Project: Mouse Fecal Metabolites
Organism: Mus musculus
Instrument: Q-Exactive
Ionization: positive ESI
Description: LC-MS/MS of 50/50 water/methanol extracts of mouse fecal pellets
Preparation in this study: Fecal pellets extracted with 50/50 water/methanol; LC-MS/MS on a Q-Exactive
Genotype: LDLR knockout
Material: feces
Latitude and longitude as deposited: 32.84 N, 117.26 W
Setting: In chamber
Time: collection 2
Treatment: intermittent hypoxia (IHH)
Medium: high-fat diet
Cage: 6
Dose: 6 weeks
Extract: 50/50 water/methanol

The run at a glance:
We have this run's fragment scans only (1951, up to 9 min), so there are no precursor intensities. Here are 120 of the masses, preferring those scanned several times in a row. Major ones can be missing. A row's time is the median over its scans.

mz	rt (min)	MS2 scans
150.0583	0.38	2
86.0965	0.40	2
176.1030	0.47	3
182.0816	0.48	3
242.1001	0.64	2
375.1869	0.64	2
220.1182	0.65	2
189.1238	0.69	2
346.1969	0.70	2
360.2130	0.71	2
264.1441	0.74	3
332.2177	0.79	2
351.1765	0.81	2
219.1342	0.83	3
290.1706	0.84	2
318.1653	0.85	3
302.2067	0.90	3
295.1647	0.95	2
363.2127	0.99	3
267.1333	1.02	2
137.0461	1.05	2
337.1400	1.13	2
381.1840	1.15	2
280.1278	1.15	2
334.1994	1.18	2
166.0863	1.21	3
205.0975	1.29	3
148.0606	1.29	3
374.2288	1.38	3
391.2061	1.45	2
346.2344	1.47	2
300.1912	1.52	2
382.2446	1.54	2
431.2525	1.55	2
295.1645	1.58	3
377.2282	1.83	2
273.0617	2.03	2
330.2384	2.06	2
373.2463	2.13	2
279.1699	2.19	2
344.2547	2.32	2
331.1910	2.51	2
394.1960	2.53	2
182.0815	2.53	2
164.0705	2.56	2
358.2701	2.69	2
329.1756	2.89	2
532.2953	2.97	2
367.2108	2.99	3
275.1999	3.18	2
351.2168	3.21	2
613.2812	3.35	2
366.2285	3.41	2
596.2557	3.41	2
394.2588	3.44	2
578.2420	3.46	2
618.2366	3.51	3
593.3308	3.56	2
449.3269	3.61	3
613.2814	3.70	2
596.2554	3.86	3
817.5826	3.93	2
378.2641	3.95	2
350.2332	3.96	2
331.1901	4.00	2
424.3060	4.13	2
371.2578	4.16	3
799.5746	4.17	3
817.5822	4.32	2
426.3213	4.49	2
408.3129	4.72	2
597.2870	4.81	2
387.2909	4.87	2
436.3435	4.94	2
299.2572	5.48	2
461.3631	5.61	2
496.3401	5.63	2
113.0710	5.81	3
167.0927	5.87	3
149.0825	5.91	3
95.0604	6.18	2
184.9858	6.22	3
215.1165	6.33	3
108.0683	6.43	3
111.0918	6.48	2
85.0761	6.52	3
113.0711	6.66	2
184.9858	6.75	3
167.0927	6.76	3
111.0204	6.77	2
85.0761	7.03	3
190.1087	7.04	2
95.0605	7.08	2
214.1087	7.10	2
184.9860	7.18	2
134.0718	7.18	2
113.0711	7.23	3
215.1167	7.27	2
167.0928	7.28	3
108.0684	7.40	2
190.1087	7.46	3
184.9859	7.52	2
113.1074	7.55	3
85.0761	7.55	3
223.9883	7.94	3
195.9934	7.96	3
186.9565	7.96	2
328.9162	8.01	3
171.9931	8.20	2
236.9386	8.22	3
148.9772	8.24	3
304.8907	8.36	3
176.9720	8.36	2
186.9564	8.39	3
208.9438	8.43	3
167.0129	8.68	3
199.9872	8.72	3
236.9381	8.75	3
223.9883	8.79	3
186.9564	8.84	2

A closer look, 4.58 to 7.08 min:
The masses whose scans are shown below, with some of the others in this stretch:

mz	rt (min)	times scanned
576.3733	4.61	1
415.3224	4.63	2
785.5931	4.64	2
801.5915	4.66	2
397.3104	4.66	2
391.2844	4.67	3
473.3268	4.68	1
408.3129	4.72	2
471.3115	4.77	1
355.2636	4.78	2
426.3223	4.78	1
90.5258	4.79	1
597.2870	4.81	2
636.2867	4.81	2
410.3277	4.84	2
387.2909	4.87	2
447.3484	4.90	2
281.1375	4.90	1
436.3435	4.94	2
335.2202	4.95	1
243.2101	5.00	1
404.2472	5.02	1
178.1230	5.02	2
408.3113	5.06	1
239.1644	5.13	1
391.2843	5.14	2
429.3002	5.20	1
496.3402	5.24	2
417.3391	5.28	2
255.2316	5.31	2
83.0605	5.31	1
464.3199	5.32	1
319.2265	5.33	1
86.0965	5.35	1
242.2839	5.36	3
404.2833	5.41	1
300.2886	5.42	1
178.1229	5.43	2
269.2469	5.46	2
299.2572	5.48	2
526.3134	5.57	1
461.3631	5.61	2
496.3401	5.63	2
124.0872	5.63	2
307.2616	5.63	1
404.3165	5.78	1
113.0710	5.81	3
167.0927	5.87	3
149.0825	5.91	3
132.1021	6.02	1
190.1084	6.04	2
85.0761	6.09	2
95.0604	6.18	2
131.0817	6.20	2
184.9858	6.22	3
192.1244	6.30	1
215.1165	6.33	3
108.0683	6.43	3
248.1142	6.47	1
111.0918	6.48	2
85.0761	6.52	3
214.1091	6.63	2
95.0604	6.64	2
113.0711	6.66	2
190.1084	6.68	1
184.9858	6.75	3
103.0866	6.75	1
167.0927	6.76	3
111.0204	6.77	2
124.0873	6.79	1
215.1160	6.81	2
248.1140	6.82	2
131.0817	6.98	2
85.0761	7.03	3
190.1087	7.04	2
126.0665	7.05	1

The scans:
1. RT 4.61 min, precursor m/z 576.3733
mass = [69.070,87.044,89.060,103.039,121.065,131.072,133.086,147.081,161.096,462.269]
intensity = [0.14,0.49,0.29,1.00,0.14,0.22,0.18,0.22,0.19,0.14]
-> Composition C29H54NO10+; not identified further.
Fragment ions:
  69.070 C5H9+
  87.044 C4H7O2+
  89.060 C4H9O2+
  103.039 C4H7O3+
  121.065 C8H9O+
  133.086 C6H13O3+
  147.081 C10H11O+
  161.096 C11H13O+
  462.269 C22H40NO9+

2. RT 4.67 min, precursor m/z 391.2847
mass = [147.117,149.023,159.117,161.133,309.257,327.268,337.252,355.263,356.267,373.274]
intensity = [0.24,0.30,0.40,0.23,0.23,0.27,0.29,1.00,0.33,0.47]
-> Composition C24H39O4+; not identified further. Class: Steroids and steroid derivatives.
Fragment ions:
  147.117 C11H15+
  149.023 C8H5O3+
  159.117 C12H15+
  161.133 C12H17+
  309.257 C23H33+
  327.268 C23H35O+ loss of CH2O2 + H2O
  337.252 C24H33O+ loss of 3 H2O
  355.263 C24H35O2+ loss of 2 H2O
  373.274 C24H37O3+ loss of H2O

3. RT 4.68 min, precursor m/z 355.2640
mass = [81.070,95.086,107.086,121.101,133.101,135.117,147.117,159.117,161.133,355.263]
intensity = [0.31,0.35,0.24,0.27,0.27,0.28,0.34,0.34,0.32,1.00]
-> Level 3: related to the [M+H-2H2O]+ ion of ChenoDeoxyCholic acid, CC(CCC(=O)O)C1CCC2C3C(O)CC4CC(O)CCC4(C)C3CCC12C, with -H2 (-2.0157 Da). Ion formula C24H35O2+. The formula is firmer than the structure.
Fragment ions:
  81.070 C6H9+
  95.086 C7H11+
  107.086 C8H11+
  121.101 C9H13+
  133.101 C10H13+
  135.117 C10H15+
  147.117 C11H15+
  159.117 C12H15+
  161.133 C12H17+
  355.263 C24H35O2+ (precursor)

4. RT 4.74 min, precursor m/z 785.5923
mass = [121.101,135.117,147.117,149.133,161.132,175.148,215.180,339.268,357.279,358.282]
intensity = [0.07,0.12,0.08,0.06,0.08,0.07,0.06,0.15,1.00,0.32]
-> Composition C48H81O8+; not identified further.
Fragment ions:
  121.101 C9H13+
  135.117 C10H15+
  147.117 C11H15+
  149.133 C11H17+
  161.132 C12H17+
  175.148 C13H19+
  215.180 C16H23+
  339.268 C24H35O+
  357.279 C24H37O2+

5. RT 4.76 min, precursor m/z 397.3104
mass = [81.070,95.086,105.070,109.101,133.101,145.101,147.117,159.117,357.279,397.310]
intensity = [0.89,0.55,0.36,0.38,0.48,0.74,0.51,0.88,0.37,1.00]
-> Composition C27H41O2+; not identified further. Class: Steroids and steroid derivatives.
Fragment ions:
  81.070 C6H9+
  95.086 C7H11+
  105.070 C8H9+
  109.101 C8H13+
  133.101 C10H13+
  145.101 C11H13+
  147.117 C11H15+
  159.117 C12H15+
  357.279 C24H37O2+ loss of C3H4
  397.310 C27H41O2+ (precursor)

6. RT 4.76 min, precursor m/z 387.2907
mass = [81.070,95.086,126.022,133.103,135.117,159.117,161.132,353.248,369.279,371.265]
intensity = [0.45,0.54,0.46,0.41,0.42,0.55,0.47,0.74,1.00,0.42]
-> Composition C25H39O3+; not identified further.
Fragment ions:
  81.070 C6H9+
  95.086 C7H11+
  135.117 C10H15+
  159.117 C12H15+
  161.132 C12H17+
  353.248 C24H33O2+
  369.279 C25H37O2+ loss of H2O

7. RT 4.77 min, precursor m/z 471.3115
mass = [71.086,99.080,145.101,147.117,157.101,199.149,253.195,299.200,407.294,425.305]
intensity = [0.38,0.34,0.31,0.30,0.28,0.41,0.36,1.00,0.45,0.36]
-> Composition C29H43O5+; not identified further.
Fragment ions:
  71.086 C5H11+
  99.080 C6H11O+
  145.101 C11H13+
  147.117 C11H15+
  157.101 C12H13+
  199.149 C15H19+
  253.195 C19H25+
  299.200 C20H27O2+
  407.294 C28H39O2+ loss of CH2O2 + H2O
  425.305 C28H41O3+ loss of CH2O2

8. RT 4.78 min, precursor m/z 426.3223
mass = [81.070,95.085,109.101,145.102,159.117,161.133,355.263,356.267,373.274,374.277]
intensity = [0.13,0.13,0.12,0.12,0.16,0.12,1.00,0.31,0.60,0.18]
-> cholic acid, CC(CCC(=O)O)C1CCC2C3C(O)CC4CC(O)CCC4(C)C3CC(O)C12C or a close isomer (C24H40O5, [M+NH4]+).
Structure candidates for C24H40O5 [M+NH4]+, most likely first:
  0.44 cholic acid, CC(CCC(=O)O)C1CCC2C3C(O)CC4CC(O)CCC4(C)C3CC(O)C12C
  0.10 Muricholic acid, CC(CCC(=O)O)C1CCC2C3C(O)C(O)C4CC(O)CCC4(C)C3CCC12C
  0.07 CC(CCC(=O)O)C1C(O)CC2C3C(O)CC4CCCCC4(C)C3CC(O)C21C
  0.05 CC(CCC(=O)O)C1CC(O)C2C3CCC4CC(O)CCC4(C)C3C(O)CC12C
  0.04 1,3,12-Trihydroxycholan-24-oic acid, CC(CCC(=O)O)C1CCC2C3CCC4CC(O)CC(O)C4(C)C3CC(O)C12C
  0.30 something else
Fragment ions:
  81.070 C6H9+
  95.085 C7H11+
  109.101 C8H13+
  145.102 C11H13+
  159.117 C12H15+
  161.133 C12H17+
  355.263 C24H35O2+
  373.274 C24H37O3+ loss of 2 H2O + NH3

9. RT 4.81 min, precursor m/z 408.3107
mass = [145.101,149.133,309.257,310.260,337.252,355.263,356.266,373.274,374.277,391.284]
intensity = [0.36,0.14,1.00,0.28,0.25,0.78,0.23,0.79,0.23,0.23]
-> Tentative: 12-Ketolithocholic acid (C24H38O4, [M+NH4]+), C1CC(C(C)CCC(=O)O)C2(C)C(=O)CC3C(CCC4CC(O)CCC43C)C12, or a close isomer.
Fragment ions:
  145.101 C11H13+
  149.133 C11H17+
  309.257 C23H33+
  337.252 C24H33O+
  355.263 C24H35O2+ loss of 2 H2O + NH3
  373.274 C24H37O3+ loss of H2O + NH3
  391.284 C24H39O4+ loss of NH3

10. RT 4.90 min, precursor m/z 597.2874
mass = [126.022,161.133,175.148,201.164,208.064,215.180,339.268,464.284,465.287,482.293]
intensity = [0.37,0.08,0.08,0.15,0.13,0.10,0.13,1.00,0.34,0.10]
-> Taurochenodeoxycholic acid 3-sulfate, CC(CCC(=O)NCCS(=O)(=O)O)C1CCC2C3C(O)CC4CC(OS(=O)(=O)O)CCC4(C)C3CCC12C or a close isomer (C26H45NO9S2, [M+NH4]+). Class: Steroids and steroid derivatives.
Structure candidates for C26H45NO9S2 [M+NH4]+, most likely first:
  0.38 Taurochenodeoxycholic acid 3-sulfate, CC(CCC(=O)NCCS(=O)(=O)O)C1CCC2C3C(O)CC4CC(OS(=O)(=O)O)CCC4(C)C3CCC12C
  0.12 Taurochenodeoxycholic acid 7-sulfate, CC(CCC(=O)NCCS(=O)(=O)O)C1CCC2C3C(OS(=O)(=O)O)CC4CC(O)CCC4(C)C3CCC12C
  0.09 taurodeoxycholic acid 3-sulfate, CC(CCC(=O)NCCS(=O)(=O)O)C1CCC2C3CCC4CC(OS(=O)(=O)O)CCC4(C)C3CC(O)C12C
  0.41 something else
Fragment ions:
  126.022 C2H8NO3S+
  161.133 C12H17+
  175.148 C13H19+
  201.164 C15H21+
  208.064 C7H14NO4S+
  215.180 C16H23+
  339.268 C24H35O+
  482.293 C23H48NO5S2+

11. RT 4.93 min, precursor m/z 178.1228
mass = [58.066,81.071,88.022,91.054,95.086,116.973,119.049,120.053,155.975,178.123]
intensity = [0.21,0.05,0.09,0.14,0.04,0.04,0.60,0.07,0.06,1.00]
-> Composition C11H16NO+; not identified further.
Structure candidates for C11H16NO [M]+, most likely first:
  0.28 (3-formylphenyl)methyl-trimethylazanium, C[N+](C)(C)Cc1cccc(C=O)c1
  0.27 (2-formylphenyl)methyl-trimethylazanium, C[N+](C)(C)Cc1ccccc1C=O
  0.16 trimethyl(phenacyl)azanium, C[N+](C)(C)CC(=O)c1ccccc1
  0.04 (4-formylphenyl)methyl-trimethylazanium, C[N+](C)(C)Cc1ccc(C=O)cc1
  0.25 something else
Fragment ions:
  58.066 C3H8N+
  81.071 C6H9+ loss of C5H7NO
  91.054 C7H7+ loss of C4H9NO
  95.086 C7H11+ loss of C4H5NO
  119.049 C8H7O+ loss of C3H9N
  178.123 C11H16NO+ (precursor)

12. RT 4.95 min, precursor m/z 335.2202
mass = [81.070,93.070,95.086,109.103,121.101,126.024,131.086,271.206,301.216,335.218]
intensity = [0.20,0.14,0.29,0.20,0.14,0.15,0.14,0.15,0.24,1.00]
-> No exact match. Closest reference: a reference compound, CC1CCC2(CO)C(C(=O)O)=CCCC2C1(C)CCC(CO)CCO ([M+H-2H2O]+ 319.2268), shifted by +15.9949 (+O). Ion formula C20H31O4+. Treat the relationship as a lead only.
Fragment ions:
  81.070 C6H9+
  93.070 C7H9+
  95.086 C7H11+
  109.103 C8H13+
  121.101 C9H13+
  131.086 C10H11+
  271.206 C19H27O+ loss of CH2O2 + H2O
  335.218 C20H31O4+ (precursor)

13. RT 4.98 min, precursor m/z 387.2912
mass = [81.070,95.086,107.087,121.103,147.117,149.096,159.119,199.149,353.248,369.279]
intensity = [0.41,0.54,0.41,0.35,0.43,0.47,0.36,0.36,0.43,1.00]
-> Composition C25H39O3+; not identified further. Class: Steroids and steroid derivatives.
Fragment ions:
  81.070 C6H9+
  95.086 C7H11+
  107.087 C8H11+
  147.117 C11H15+
  149.096 C10H13O+
  199.149 C15H19+
  353.248 C24H33O2+
  369.279 C25H37O2+ loss of H2O

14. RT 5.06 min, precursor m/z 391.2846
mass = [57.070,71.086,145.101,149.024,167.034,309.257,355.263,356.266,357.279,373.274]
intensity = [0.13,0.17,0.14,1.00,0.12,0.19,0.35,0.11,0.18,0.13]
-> Composition C24H39O4+; not identified further. Class: Steroids and steroid derivatives.
Fragment ions:
  57.070 C4H9+
  71.086 C5H11+
  145.101 C11H13+
  149.024 C8H5O3+
  167.034 C8H7O4+
  309.257 C23H33+
  355.263 C24H35O2+ loss of 2 H2O
  373.274 C24H37O3+ loss of H2O

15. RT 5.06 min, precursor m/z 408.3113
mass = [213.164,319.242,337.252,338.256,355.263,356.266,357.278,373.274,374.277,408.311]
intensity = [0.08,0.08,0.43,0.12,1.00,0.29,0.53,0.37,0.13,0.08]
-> Composition C24H42NO4+; not identified further. Class: Steroids and steroid derivatives.
Fragment ions:
  213.164 C16H21+
  319.242 C24H31+
  337.252 C24H33O+
  355.263 C24H35O2+ loss of 2 H2O + NH3
  373.274 C24H37O3+ loss of H2O + NH3
  408.311 C24H42NO4+ (precursor)

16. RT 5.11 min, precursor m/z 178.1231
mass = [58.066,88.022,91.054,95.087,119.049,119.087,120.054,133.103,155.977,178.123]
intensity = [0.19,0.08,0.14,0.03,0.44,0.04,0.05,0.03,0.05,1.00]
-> Composition C11H16NO+; not identified further.
Structure candidates for C11H16NO [M]+, most likely first:
  0.28 (3-formylphenyl)methyl-trimethylazanium, C[N+](C)(C)Cc1cccc(C=O)c1
  0.27 (2-formylphenyl)methyl-trimethylazanium, C[N+](C)(C)Cc1ccccc1C=O
  0.16 trimethyl(phenacyl)azanium, C[N+](C)(C)CC(=O)c1ccccc1
  0.04 (4-formylphenyl)methyl-trimethylazanium, C[N+](C)(C)Cc1ccc(C=O)cc1
  0.25 something else
Fragment ions:
  58.066 C3H8N+
  91.054 C7H7+ loss of C4H9NO
  95.087 C7H11+ loss of C4H5NO
  119.049 C8H7O+ loss of C3H9N
  178.123 C11H16NO+ (precursor)

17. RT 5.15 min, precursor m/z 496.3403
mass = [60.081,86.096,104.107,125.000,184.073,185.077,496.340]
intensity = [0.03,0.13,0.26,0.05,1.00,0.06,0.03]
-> lysophosphatidylcholine; LPC 16:0; C24H50NO7P; [M+H]+. Branching and the place of the chain on the backbone are not determined.
Fragment ions:
  86.096 C5H12N+
  104.107 C5H14NO+
  125.000 C2H6O4P+
  184.073 C5H15NO4P+
  496.340 C24H51NO7P+ (precursor)

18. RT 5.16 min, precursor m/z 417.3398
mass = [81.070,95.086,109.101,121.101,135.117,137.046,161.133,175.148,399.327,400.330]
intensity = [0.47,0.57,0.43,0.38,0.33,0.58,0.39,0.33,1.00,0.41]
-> Composition C27H45O3+; not identified further.
Fragment ions:
  81.070 C6H9+
  95.086 C7H11+
  109.101 C8H13+
  121.101 C9H13+
  135.117 C10H15+
  161.133 C12H17+
  175.148 C13H19+
  399.327 C27H43O2+ loss of H2O

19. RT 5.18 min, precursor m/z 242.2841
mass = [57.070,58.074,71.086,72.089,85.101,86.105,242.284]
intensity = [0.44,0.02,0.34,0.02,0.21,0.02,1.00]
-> Composition C16H36N+; not identified further.
Fragment ions:
  57.070 C4H9+
  71.086 C5H11+
  85.101 C6H13+
  242.284 C16H36N+ (precursor)

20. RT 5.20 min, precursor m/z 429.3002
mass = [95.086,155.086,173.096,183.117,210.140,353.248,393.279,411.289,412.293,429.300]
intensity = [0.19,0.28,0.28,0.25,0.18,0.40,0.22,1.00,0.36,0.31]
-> Composition C27H41O4+; not identified further.
Fragment ions:
  95.086 C7H11+
  155.086 C12H11+
  173.096 C12H13O+
  183.117 C14H15+
  353.248 C24H33O2+ loss of C3H8O2
  393.279 C27H37O2+ loss of 2 H2O
  411.289 C27H39O3+ loss of H2O
  429.300 C27H41O4+ (precursor)

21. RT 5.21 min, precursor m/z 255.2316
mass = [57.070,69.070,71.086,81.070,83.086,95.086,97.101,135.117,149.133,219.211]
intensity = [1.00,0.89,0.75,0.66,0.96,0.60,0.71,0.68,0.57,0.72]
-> Composition C16H31O2+; not identified further.
Fragment ions:
  57.070 C4H9+
  69.070 C5H9+
  71.086 C5H11+
  81.070 C6H9+
  83.086 C6H11+
  95.086 C7H11+
  97.101 C7H13+
  135.117 C10H15+
  219.211 C16H27+ loss of 2 H2O

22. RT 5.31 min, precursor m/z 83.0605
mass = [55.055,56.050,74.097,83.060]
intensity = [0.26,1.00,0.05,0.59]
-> Ion C4H7N2+, likely [M+H]+ of C4H6N2; structure open.
Structure candidates for C4H6N2 [M+H]+, most likely first:
  0.48 Fomepizole, Cc1cn[nH]c1
  0.06 4-methylimidazole, Cc1cnc[nH]1
  0.46 something else
Fragment ions:
  56.050 C3H6N+ loss of HCN
  83.060 C4H7N2+ (precursor)

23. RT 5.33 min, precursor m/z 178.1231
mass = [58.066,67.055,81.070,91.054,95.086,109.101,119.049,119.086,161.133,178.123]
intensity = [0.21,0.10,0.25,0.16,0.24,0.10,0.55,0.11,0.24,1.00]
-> Composition C11H16NO+; not identified further.
Fragment ions:
  58.066 C3H8N+
  67.055 C5H7+
  81.070 C6H9+ loss of C5H7NO
  91.054 C7H7+ loss of C4H9NO
  95.086 C7H11+ loss of C4H5NO
  109.101 C8H13+ loss of C3H3NO
  119.049 C8H7O+ loss of C3H9N
  119.086 C9H11+ loss of C2H5NO
  178.123 C11H16NO+ (precursor)

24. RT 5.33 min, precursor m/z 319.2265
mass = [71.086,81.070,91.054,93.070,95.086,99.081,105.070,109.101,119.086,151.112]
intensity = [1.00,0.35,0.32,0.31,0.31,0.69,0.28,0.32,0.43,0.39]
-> Composition C20H31O3+; not identified further.
Fragment ions:
  71.086 C5H11+
  81.070 C6H9+
  91.054 C7H7+
  93.070 C7H9+
  95.086 C7H11+
  99.081 C6H11O+
  105.070 C8H9+
  109.101 C8H13+
  119.086 C9H11+
  151.112 C10H15O+

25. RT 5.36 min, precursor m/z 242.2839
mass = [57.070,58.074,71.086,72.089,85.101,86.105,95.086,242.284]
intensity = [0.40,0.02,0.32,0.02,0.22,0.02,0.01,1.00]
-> Composition C16H36N+; not identified further.
Fragment ions:
  57.070 C4H9+
  71.086 C5H11+
  85.101 C6H13+
  242.284 C16H36N+ (precursor)

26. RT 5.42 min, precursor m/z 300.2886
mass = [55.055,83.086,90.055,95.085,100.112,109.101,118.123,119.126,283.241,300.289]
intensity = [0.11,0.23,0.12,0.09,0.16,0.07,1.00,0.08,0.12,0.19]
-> Ion C18H38NO2+, likely [M+H]+ of C18H37NO2; structure open.
Structure candidates for C18H37NO2 [M+H]+, most likely first:
  0.15 N-(6-hydroxyhexyl)dodecanamide, CCCCCCCCCCCC(=O)NCCCCCCO
  0.06 N-(1-hydroxyhexan-2-yl)dodecanamide, CCCCCCCCCCCC(=O)NC(CO)CCCC
  0.04 N-[(2R)-1-hydroxy-4-methylpentan-2-yl]dodecanamide, CCCCCCCCCCCC(=O)NC(CO)CC(C)C
  0.75 something else
Fragment ions:
  55.055 C4H7+
  83.086 C6H11+
  90.055 C3H8NO2+
  95.085 C7H11+
  100.112 C6H14N+
  109.101 C8H13+
  118.123 C6H16NO+
  300.289 C18H38NO2+ (precursor)

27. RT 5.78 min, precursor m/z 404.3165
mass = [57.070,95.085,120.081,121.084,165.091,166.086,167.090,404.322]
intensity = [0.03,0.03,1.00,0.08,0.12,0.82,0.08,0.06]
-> [M+H]+ of C25H41NO3; probably Phe-C16:0, CCCCCCCCCCCCCCCC(=O)NC(Cc1ccccc1)C(=O)O or a near isomer.
Fragment ions:
  120.081 C8H10N+
  165.091 C10H13O2+
  166.086 C9H12NO2+

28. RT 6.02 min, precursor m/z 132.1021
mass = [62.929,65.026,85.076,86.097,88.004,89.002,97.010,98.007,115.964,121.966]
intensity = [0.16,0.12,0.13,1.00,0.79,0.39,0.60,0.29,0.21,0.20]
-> Tentatively Leucine, CC(C)CC(N)C(=O)O or a related isomer (C6H13NO2, [M+H]+). Much of the strong signal is not assigned to this ion.

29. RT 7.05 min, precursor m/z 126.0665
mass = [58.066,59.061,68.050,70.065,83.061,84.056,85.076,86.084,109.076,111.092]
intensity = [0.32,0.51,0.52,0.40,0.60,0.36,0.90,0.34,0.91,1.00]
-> Ion C5H8N3O+, likely [M+H]+ of C5H7N3O; structure open.

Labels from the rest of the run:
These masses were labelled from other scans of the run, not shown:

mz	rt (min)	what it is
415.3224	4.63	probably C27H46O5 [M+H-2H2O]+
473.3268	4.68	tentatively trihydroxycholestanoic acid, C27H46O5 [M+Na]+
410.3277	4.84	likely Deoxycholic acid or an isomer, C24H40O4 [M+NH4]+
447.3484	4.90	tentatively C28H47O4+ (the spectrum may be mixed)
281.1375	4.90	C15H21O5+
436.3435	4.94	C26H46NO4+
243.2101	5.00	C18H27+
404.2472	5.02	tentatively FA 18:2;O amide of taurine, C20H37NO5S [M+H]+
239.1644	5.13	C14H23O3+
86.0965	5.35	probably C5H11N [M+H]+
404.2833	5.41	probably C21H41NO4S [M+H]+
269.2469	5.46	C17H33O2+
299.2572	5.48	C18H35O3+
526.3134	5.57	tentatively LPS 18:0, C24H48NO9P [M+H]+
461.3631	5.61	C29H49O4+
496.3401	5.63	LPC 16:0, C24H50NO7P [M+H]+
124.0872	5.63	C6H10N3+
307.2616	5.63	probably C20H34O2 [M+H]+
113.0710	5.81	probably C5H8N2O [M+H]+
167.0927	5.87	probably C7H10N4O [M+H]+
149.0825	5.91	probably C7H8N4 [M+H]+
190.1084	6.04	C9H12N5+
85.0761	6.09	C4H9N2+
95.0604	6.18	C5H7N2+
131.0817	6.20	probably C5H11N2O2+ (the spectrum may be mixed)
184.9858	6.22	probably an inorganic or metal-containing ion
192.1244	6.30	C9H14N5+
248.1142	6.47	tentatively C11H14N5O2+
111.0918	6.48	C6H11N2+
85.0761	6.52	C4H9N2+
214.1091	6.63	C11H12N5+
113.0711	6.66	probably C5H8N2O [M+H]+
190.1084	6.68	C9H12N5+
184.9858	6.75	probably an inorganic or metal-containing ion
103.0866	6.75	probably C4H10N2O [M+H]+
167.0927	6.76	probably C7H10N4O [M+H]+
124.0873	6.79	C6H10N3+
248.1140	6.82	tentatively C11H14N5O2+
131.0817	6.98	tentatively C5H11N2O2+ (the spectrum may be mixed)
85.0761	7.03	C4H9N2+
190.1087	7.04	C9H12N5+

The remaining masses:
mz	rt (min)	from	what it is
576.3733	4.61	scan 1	C29H54NO10+
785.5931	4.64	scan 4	C48H81O8+
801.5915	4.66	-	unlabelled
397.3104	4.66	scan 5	C27H41O2+
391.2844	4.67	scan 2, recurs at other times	C24H39O4+ (perhaps background, or a peak's tail)
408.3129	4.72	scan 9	tentatively 12-Ketolithocholic acid or an isomer, C24H38O4 [M+NH4]+
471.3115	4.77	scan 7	C29H43O5+
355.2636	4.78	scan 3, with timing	probably [M+H-2H2O]+ of the molecule that gives 408.3129 (tentatively 12-Ketolithocholic acid or an isomer)
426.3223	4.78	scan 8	cholic acid or an isomer, C24H40O5 [M+NH4]+
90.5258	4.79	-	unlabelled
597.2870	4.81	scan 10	Taurochenodeoxycholic acid 3-sulfate or an isomer, C26H45NO9S2 [M+NH4]+
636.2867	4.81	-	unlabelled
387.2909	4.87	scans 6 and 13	C25H39O3+
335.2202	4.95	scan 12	C20H31O4+
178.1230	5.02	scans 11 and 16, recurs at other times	C11H16NO+ (perhaps background, or a peak's tail)
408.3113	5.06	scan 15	C24H42NO4+
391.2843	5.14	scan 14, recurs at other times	C24H39O4+ (perhaps background, or a peak's tail)
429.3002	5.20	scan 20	C27H41O4+
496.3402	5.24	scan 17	LPC 16:0, C24H50NO7P [M+H]+
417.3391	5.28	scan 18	C27H45O3+
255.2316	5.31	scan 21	C16H31O2+
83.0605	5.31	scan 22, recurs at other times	probably C4H6N2 [M+H]+ (perhaps background, or a peak's tail)
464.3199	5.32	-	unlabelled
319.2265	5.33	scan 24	C20H31O3+
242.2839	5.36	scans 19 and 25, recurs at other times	C16H36N+ (perhaps background, or a peak's tail)
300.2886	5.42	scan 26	probably C18H37NO2 [M+H]+
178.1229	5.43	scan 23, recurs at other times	C11H16NO+ (perhaps background, or a peak's tail)
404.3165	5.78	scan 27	likely Phe-C16:0 or an isomer, C25H41NO3 [M+H]+
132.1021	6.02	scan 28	tentatively Leucine or an isomer, C6H13NO2 [M+H]+ (the spectrum may be mixed)
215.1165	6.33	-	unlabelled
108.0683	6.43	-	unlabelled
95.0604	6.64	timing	probably [M+H-H2O]+ of the molecule that gives 113.0711 (C5H8N2O)
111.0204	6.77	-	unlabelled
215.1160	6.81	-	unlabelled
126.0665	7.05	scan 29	probably C5H7N3O [M+H]+

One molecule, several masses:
- At 4.72 min, 2 masses probably come from one molecule, tentatively 12-Ketolithocholic acid or an isomer (C24H38O4): 408.3129 [M+NH4]+ and 355.2636 [M+H-2H2O]+.
- At 6.66 min, 2 masses probably come from one molecule, C5H8N2O: 113.0711 [M+H]+ and 95.0604 [M+H-H2O]+.